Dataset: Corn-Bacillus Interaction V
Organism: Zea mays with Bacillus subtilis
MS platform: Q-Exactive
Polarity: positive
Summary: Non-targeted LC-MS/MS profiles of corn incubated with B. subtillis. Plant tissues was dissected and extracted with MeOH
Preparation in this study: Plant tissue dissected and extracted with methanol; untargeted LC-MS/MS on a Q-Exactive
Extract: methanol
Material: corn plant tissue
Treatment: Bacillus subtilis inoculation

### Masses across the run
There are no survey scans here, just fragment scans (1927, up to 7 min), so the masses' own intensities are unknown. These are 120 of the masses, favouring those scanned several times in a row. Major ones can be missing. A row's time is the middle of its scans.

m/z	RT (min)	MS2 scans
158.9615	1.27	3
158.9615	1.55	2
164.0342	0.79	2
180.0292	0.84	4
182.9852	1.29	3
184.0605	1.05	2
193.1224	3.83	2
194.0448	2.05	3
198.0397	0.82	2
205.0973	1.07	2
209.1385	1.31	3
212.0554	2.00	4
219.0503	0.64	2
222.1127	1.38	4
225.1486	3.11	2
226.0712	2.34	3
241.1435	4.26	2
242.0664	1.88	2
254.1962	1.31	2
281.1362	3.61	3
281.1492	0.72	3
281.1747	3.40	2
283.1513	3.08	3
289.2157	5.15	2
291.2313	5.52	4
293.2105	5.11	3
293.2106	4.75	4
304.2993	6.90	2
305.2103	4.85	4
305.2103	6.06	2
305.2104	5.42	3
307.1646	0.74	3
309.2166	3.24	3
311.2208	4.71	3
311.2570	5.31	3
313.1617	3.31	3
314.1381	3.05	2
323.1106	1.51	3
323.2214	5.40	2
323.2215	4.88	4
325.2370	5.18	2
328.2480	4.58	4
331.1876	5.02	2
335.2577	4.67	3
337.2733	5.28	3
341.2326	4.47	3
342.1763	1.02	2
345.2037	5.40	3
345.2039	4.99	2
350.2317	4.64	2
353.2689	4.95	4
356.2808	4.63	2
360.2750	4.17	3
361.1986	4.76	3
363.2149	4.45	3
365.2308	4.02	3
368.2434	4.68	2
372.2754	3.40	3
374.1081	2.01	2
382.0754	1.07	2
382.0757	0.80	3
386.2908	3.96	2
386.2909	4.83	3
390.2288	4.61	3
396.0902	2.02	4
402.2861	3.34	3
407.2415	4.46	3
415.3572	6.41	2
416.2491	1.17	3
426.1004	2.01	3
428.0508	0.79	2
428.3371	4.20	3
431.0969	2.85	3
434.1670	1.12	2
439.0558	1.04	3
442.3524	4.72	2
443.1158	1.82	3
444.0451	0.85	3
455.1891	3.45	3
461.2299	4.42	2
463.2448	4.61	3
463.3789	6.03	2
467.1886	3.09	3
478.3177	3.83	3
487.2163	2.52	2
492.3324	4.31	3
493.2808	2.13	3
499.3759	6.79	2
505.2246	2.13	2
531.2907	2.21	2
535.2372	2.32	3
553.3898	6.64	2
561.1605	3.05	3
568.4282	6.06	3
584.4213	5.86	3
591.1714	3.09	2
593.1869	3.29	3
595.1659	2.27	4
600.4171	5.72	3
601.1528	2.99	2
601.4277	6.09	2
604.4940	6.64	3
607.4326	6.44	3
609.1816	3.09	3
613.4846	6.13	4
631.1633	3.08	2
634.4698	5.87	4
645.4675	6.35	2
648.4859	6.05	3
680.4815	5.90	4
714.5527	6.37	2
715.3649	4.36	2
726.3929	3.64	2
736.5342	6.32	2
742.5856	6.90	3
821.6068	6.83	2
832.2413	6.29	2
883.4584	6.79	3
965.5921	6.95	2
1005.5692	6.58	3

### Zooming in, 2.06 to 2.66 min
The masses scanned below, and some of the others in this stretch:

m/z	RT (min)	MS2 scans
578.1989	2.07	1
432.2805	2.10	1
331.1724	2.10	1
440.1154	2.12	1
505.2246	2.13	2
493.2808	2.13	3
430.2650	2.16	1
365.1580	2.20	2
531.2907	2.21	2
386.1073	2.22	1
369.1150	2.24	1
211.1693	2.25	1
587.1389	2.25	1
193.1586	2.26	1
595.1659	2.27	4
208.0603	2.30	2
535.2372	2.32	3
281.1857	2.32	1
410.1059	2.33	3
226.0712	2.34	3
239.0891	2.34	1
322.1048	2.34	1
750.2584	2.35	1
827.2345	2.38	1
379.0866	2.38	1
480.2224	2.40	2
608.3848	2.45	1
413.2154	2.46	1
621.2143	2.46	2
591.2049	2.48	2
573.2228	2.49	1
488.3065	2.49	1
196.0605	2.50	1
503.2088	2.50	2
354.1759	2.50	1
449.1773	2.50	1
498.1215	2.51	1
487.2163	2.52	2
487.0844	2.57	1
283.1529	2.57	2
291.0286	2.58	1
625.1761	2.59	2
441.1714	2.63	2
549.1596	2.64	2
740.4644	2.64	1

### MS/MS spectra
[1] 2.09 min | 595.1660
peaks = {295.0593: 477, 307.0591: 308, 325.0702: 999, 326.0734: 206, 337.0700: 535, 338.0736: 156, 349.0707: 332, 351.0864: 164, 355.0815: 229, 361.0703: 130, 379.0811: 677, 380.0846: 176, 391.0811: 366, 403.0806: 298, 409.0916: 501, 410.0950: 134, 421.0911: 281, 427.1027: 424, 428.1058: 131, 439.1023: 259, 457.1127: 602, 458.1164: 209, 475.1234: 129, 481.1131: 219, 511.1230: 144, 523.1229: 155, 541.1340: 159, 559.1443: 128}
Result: Vicenin 2, C27H30O15, [M+H]+, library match (level 2). SMILES O=c1cc(-c2ccc(O)cc2)oc2c(C3OC(CO)C(O)C(O)C3O)c(O)c(C3OC(CO)C(O)C(O)C3O)c(O)c12 Alternative with the same formula: 5,7-dihydroxy-3-(4-hydroxyphenyl)-6,8-bis[3,4,5-trihydroxy-6-(hydroxymethyl)oxan-2-yl]chromen-4-one (O=c1c(-c2ccc(O)cc2)coc2c(C3OC(CO)C(O)C(O)C3O)c(O)c(C3OC(CO)C(O)C(O)C3O)c(O)c12). Belongs to Phenylpropanoids and polyketides > Flavonoids.
Fragment ions:
- m/z 559.1443 C27H27O13+
- m/z 541.1340 C27H25O12+
- m/z 523.1229 C27H23O11+
- m/z 511.1230 C26H23O11+
- m/z 481.1131 C25H21O10+
- m/z 475.1234 C23H23O11+
- m/z 457.1127 C23H21O10+
- m/z 427.1027 C22H19O9+
- m/z 355.0815 C19H15O7+
- m/z 351.0864 C20H15O6+
- m/z 337.0700 C19H13O6+
- m/z 325.0702 C18H13O6+
- m/z 307.0591 C18H11O5+
- m/z 295.0593 C17H11O5+

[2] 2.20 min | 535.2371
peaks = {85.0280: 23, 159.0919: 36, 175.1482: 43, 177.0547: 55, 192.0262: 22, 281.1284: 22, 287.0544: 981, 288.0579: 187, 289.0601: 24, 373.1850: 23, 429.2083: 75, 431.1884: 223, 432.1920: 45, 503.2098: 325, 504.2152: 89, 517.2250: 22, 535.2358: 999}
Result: Tentative composition C22H40NaO13+. This ion alone may not settle the call. (p = 0.59).
Fragment ions:
- m/z 535.2358 C22H40NaO13+ (precursor)
- m/z 503.2098 C21H36NaO12+
- m/z 431.1884 C18H32NaO10+
- m/z 429.2083 C19H34NaO9+
- m/z 287.0544 C15H11O6+
- m/z 177.0547 C10H9O3+
- m/z 175.1482 C13H19+

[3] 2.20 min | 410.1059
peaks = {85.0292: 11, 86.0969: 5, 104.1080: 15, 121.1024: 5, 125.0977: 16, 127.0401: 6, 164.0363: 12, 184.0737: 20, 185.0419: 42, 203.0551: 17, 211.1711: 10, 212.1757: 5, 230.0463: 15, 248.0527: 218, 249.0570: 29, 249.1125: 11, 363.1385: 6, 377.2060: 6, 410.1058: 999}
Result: C16H21NNaO10+; most likely C16H21NO10 as [M+Na]+. No structure assigned. (p = 0.93).
Fragment ions:
- m/z 410.1058 C16H21NNaO10+ (precursor)
- m/z 249.1125 C14H17O4+
- m/z 248.0527 C10H11NNaO5+
- m/z 203.0551 C8H11O6+
- m/z 185.0419 C6H10NaO5+
- m/z 104.1080 C5H14NO+
- m/z 85.0292 C4H5O2+
Structure candidates for C16H21NO10 [M+Na]+, most likely first:
- COc1ccc2c(c1OC)OC(OC1OC(CO)C(O)C(O)C1O)C(=O)N2, p=0.42
- CON1C(=O)C(OC2OC(CO)C(O)C(O)C2O)Oc2cc(CO)ccc21, p=0.03
- none of these, p=0.55

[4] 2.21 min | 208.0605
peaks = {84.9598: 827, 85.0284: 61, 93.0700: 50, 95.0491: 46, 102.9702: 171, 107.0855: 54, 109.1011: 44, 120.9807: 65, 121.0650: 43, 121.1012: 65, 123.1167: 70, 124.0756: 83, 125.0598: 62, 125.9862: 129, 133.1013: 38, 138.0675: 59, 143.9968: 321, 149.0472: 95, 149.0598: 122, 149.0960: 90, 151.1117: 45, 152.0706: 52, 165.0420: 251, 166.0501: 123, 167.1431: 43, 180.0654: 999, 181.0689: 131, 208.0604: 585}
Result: Probably not a sample metabolite as such: calcium adduct ion, CaC4H14N3O4+. (p = 0.61)

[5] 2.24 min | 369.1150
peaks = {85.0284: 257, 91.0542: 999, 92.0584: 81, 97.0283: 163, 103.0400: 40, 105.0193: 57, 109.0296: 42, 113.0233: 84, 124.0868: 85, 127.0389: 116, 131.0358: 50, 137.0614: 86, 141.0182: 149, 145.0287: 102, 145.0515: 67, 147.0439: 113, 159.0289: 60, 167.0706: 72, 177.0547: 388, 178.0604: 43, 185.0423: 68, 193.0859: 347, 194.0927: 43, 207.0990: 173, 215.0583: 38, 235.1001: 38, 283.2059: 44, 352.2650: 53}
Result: C17H21O9+; most likely C17H20O9 as [M+H]+. No structure assigned. (p = 0.78).
Fragment ions:
- m/z 193.0859 C11H13O3+
- m/z 177.0547 C10H9O3+
- m/z 167.0706 C9H11O3+
- m/z 159.0289 C6H7O5+
- m/z 147.0439 C9H7O2+
- m/z 145.0287 C9H5O2+
- m/z 141.0182 C6H5O4+
- m/z 127.0389 C6H7O3+
- m/z 113.0233 C5H5O3+
- m/z 97.0283 C5H5O2+
- m/z 91.0542 C7H7+
- m/z 85.0284 C4H5O2+

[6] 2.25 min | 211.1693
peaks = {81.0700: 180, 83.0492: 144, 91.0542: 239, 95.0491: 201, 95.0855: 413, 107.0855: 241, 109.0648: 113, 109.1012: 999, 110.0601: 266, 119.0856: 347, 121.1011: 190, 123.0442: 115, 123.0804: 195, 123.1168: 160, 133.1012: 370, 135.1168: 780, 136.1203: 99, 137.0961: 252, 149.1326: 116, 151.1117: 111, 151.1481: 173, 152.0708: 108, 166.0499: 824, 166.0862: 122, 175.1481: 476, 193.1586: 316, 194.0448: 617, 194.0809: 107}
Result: C13H23O2+; most likely C13H22O2 as [M+H]+. No structure assigned. (p = 0.95).
Fragment ions:
- m/z 193.1586 C13H21O+
- m/z 175.1481 C13H19+
- m/z 151.1481 C11H19+
- m/z 151.1117 C10H15O+
- m/z 149.1326 C11H17+
- m/z 137.0961 C9H13O+
- m/z 135.1168 C10H15+
- m/z 123.1168 C9H15+
- m/z 123.0804 C8H11O+
- m/z 109.1012 C8H13+
- m/z 109.0648 C7H9O+
- m/z 107.0855 C8H11+
- m/z 95.0855 C7H11+
- m/z 95.0491 C6H7O+
- m/z 91.0542 C7H7+
- m/z 83.0492 C5H7O+
- m/z 81.0700 C6H9+

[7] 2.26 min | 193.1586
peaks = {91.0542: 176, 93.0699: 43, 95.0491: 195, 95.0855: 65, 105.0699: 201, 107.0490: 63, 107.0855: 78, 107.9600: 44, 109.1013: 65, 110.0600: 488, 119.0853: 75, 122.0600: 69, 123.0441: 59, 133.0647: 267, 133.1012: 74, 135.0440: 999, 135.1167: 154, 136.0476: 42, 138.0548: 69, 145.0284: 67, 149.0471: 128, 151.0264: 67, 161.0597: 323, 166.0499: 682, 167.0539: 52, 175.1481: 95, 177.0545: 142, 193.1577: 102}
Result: Appears at about the same time as scan 6, and the two masses fit one molecule, C13H22O2, as [M+H]+ there and [M+H-H2O]+ here. That would make the ion C13H21O+.

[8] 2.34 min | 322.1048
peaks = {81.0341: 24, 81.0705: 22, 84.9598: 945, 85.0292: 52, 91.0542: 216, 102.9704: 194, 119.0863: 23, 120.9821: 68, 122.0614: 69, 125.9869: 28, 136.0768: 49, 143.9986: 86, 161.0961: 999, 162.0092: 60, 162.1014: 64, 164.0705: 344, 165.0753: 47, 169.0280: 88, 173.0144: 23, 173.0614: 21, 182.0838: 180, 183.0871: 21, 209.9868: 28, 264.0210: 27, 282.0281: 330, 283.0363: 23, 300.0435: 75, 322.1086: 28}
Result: Low-mass fragments fit 91.0542 C7H7+, 85.0292 C4H5O2+. Possible markers: 91.0542 (benzyl or tropylium). No formula scored well. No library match.

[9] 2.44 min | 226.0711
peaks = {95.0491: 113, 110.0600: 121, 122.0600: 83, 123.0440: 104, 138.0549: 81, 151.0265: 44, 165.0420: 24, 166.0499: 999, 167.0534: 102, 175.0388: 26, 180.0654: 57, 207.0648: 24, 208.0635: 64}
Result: [M+H]+ of C10H11NO5; best candidate, uncertain: HDMBOA, COc1ccc2c(c1)OC(O)C(=O)N2OC. (p = 0.65).
Fragment ions:
- m/z 180.0654 C9H10NO3+
- m/z 166.0499 C8H8NO3+
- m/z 138.0549 C7H8NO2+
- m/z 123.0440 C7H7O2+
- m/z 122.0600 C7H8NO+
- m/z 110.0600 C6H8NO+
- m/z 95.0491 C6H7O+
Structure candidates for C10H11NO5 [M+H]+, most likely first:
- HDMBOA, COc1ccc2c(c1)OC(O)C(=O)N2OC, p=0.65
- 4-hydroxy-2,7-dimethoxy-1,4-benzoxazin-3-one, COc1ccc2c(c1)OC(OC)C(=O)N2O, p=0.04
- COC(=O)C(=O)Nc1cc(OC)ccc1O (in silico), p=0.03
- none of these, p=0.28

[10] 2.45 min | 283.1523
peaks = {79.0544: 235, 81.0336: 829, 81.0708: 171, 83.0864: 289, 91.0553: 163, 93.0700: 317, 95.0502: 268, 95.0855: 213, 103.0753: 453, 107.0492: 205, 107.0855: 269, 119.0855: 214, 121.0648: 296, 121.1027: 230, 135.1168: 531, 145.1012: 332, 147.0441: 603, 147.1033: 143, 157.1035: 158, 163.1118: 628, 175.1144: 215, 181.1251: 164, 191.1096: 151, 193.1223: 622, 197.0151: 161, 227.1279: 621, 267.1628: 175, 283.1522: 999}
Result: Tentative composition C15H23O5+. A better scan would help confirm this. (p = 0.84).
Fragment ions:
- m/z 283.1522 C15H23O5+ (precursor)
- m/z 227.1279 C12H19O4+
- m/z 193.1223 C12H17O2+
- m/z 163.1118 C11H15O+
- m/z 147.0441 C9H7O2+
- m/z 145.1012 C11H13+
- m/z 135.1168 C10H15+
- m/z 121.0648 C8H9O+
- m/z 119.0855 C9H11+
- m/z 107.0855 C8H11+
- m/z 107.0492 C7H7O+
- m/z 103.0753 C5H11O2+
- m/z 95.0855 C7H11+
- m/z 93.0700 C7H9+
- m/z 83.0864 C6H11+
- m/z 81.0708 C6H9+
- m/z 81.0336 C5H5O+
- m/z 79.0544 C6H7+
Structure candidates for C15H22O5 [M+H]+, most likely first:
- artemisinin, CC1CCC2C(C)C(=O)OC3OC4(C)CCC1C32OO4, p=0.19
- COC(=O)C1(C(=O)OC)CC(C)C2C(=O)CCCCC21, p=0.04
- COC(=O)C1(C(=O)OC)CC(C)(C)C2C(=O)CCCC21, p=0.03
- none of these, p=0.74

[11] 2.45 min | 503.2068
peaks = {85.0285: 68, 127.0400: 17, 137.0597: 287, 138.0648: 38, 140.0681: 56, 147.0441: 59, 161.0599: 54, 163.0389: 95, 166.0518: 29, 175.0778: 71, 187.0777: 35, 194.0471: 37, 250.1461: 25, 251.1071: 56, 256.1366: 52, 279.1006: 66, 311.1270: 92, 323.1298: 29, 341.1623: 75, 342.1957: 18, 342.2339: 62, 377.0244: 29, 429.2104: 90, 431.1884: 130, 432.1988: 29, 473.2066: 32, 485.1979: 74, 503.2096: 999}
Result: Tentative composition C24H33NNaO9+. The selected precursor is its M+1 isotope peak. (p = 0.64)

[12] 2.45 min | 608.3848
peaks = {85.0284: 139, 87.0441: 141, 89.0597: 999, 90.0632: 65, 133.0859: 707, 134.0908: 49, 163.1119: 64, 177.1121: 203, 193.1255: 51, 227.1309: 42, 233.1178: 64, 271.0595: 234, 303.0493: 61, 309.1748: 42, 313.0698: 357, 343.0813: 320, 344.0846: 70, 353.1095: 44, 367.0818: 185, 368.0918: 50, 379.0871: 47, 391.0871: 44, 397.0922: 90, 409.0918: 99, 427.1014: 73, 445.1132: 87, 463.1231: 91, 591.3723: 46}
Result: Likely HO-PEG13-OH, OCCOCCOCCOCCOCCOCCOCCOCCOCCOCCOCCOCCOCCO (C26H54O14, [M+NH4]+). (p = 0.85). Likely class: Organooxygen compounds.
Fragment ions:
- m/z 233.1178 C14H17O3+
- m/z 177.1121 C8H17O4+ from *CCOCCOCCOCCO
- m/z 163.1119 C11H15O+
- m/z 89.0597 C4H9O2+ from *CCOCCO
- m/z 87.0441 C4H7O2+
- m/z 85.0284 C4H5O2+
Structure candidates for C26H54O14 [M+NH4]+, most likely first:
- HO-PEG13-OH, OCCOCCOCCOCCOCCOCCOCCOCCOCCOCCOCCOCCOCCO, p=0.85
- none of these, p=0.15

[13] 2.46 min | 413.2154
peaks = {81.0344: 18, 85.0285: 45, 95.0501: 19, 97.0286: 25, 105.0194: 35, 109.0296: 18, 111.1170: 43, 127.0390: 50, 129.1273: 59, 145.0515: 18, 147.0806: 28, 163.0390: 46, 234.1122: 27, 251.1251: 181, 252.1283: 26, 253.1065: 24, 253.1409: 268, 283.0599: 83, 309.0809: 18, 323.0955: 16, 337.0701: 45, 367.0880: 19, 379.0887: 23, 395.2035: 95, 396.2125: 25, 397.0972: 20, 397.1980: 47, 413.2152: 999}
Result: Mass differences fit H2O to 395.2035. Low-mass fragments fit 111.1170 C8H15+, 97.0286 C5H5O2+, 95.0501 C6H7O+, 85.0285 C4H5O2+, 81.0344 C5H5O+. No formula scored well. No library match.

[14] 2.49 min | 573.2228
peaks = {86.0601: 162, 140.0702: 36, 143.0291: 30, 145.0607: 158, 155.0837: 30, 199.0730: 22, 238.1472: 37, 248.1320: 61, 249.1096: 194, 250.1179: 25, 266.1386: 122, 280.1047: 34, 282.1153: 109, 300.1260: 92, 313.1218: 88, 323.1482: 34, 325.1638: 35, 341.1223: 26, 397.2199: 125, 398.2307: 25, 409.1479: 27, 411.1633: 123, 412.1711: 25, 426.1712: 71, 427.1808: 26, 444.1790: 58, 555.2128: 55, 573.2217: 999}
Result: Mass differences fit H2O to 555.2128, C5H7NO3 to 444.1790. Low-mass fragments fit 145.0607 C5H9N2O3+, 86.0601 C4H8NO+. Tentative formulas, best first: C24H37N4O10S+, score 0.15. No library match.

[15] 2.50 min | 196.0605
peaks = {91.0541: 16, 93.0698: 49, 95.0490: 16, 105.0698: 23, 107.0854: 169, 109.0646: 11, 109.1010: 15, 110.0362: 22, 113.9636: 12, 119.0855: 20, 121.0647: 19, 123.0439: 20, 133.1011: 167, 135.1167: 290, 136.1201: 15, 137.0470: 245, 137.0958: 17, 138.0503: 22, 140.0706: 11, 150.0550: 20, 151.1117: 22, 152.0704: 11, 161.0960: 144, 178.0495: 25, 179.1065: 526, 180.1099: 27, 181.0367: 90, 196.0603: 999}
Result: C9H10NO4+; most likely C9H9NO4 as [M+H]+. No structure assigned. Some main peaks are unassigned, so the spectrum may be mixed.

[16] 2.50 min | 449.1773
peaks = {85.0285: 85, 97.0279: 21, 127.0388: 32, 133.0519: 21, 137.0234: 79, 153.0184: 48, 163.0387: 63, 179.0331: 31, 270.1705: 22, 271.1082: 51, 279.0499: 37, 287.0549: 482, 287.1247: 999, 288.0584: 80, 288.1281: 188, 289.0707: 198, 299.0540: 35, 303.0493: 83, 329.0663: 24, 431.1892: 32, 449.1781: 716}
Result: C21H30NaO9+; most likely C21H30O9 as [M+Na]+. No structure assigned. A better scan would help confirm this. (p = 0.86).
Fragment ions:
- m/z 449.1781 C21H30NaO9+ (precursor)
- m/z 303.0493 C13H12NaO7+
- m/z 287.1247 C15H20NaO4+
- m/z 163.0387 C9H7O3+
- m/z 153.0184 C7H5O4+
- m/z 137.0234 C7H5O3+
- m/z 85.0285 C4H5O2+

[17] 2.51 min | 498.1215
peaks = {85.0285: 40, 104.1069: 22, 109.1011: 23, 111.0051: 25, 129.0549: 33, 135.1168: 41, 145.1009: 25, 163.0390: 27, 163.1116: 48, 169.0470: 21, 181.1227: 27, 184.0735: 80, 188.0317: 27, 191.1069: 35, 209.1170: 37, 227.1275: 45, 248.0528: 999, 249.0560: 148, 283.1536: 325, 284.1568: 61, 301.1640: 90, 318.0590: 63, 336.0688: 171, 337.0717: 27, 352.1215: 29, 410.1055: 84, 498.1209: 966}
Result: Tentative composition C19H25NNaO13+. (p = 0.51).
Fragment ions:
- m/z 498.1209 C19H25NNaO13+ (precursor)
- m/z 410.1055 C16H21NNaO10+
- m/z 336.0688 C13H15NNaO8+
- m/z 318.0590 C13H13NNaO7+
- m/z 283.1536 C15H23O5+
- m/z 248.0528 C10H11NNaO5+
- m/z 227.1275 C12H19O4+
- m/z 163.1116 C11H15O+
- m/z 135.1168 C10H15+

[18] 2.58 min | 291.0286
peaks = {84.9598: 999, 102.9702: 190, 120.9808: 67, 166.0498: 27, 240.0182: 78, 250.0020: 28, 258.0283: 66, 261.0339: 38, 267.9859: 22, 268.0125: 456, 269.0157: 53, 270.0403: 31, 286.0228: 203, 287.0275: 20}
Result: Probably not a sample metabolite as such: calcium adduct ion, CaC11H11N2O5+. (p = 0.65)

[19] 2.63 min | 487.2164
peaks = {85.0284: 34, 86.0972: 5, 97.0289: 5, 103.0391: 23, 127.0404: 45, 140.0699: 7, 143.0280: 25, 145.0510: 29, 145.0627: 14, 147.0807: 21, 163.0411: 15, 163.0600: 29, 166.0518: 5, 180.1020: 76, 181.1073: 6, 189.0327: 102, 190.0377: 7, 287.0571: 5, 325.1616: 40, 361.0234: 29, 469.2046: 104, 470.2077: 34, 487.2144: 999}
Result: C21H36NaO11+; most likely C21H36O11 as [M+Na]+. No structure assigned. A better scan would help confirm this. (p = 0.84).
Fragment ions:
- m/z 487.2144 C21H36NaO11+ (precursor)
- m/z 469.2046 C21H34NaO10+
- m/z 325.1616 C15H26NaO6+
- m/z 163.0600 C6H11O5+
- m/z 147.0807 C10H11O+
- m/z 145.0627 C8H10NaO+
- m/z 103.0391 C4H7O3+
- m/z 97.0289 C5H5O2+
- m/z 85.0284 C4H5O2+

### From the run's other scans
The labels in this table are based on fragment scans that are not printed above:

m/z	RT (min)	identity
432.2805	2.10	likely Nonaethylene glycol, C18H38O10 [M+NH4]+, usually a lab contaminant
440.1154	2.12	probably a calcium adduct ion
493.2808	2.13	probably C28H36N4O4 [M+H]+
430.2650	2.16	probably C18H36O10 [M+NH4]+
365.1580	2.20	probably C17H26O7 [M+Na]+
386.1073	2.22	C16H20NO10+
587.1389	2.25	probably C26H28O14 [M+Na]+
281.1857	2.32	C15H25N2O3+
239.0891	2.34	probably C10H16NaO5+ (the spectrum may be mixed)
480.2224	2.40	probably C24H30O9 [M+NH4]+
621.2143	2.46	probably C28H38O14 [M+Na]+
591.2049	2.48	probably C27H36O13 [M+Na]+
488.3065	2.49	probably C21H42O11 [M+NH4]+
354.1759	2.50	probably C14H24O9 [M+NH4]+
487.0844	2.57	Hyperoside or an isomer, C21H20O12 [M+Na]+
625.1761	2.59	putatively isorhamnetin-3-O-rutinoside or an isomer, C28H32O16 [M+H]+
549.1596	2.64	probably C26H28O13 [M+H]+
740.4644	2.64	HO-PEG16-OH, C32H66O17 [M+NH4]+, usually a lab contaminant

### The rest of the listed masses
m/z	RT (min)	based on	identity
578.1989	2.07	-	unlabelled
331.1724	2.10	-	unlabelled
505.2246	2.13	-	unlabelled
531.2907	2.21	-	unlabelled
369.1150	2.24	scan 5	probably C17H20O9 [M+H]+
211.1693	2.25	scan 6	probably C13H22O2 [M+H]+
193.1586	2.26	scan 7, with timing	probably [M+H-H2O]+ of the molecule that gives 211.1693 (C13H22O2)
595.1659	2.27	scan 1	putatively Vicenin 2 or an isomer, C27H30O15 [M+H]+
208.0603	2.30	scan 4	probably a calcium adduct ion
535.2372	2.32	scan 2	tentatively C22H40NaO13+
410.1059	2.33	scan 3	probably C16H21NO10 [M+Na]+
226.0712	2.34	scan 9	tentatively HDMBOA, C10H11NO5 [M+H]+
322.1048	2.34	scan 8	unlabelled
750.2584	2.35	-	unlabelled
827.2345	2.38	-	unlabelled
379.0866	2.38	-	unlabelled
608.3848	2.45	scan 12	likely HO-PEG13-OH, C26H54O14 [M+NH4]+, usually a lab contaminant
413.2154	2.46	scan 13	unlabelled
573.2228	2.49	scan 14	unlabelled
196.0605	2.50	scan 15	probably C9H9NO4 [M+H]+ (the spectrum may be mixed)
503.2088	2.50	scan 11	perhaps an isotope peak of C24H33NNaO9+
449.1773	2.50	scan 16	probably C21H30O9 [M+Na]+
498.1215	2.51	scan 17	tentatively C19H25NNaO13+
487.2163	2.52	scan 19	probably C21H36O11 [M+Na]+
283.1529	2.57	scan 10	tentatively C15H23O5+
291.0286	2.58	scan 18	probably a calcium adduct ion
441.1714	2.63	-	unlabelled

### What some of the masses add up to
- At 2.25 min, 2 masses probably come from one molecule, C13H22O2: 211.1693 [M+H]+ and 193.1586 [M+H-H2O]+.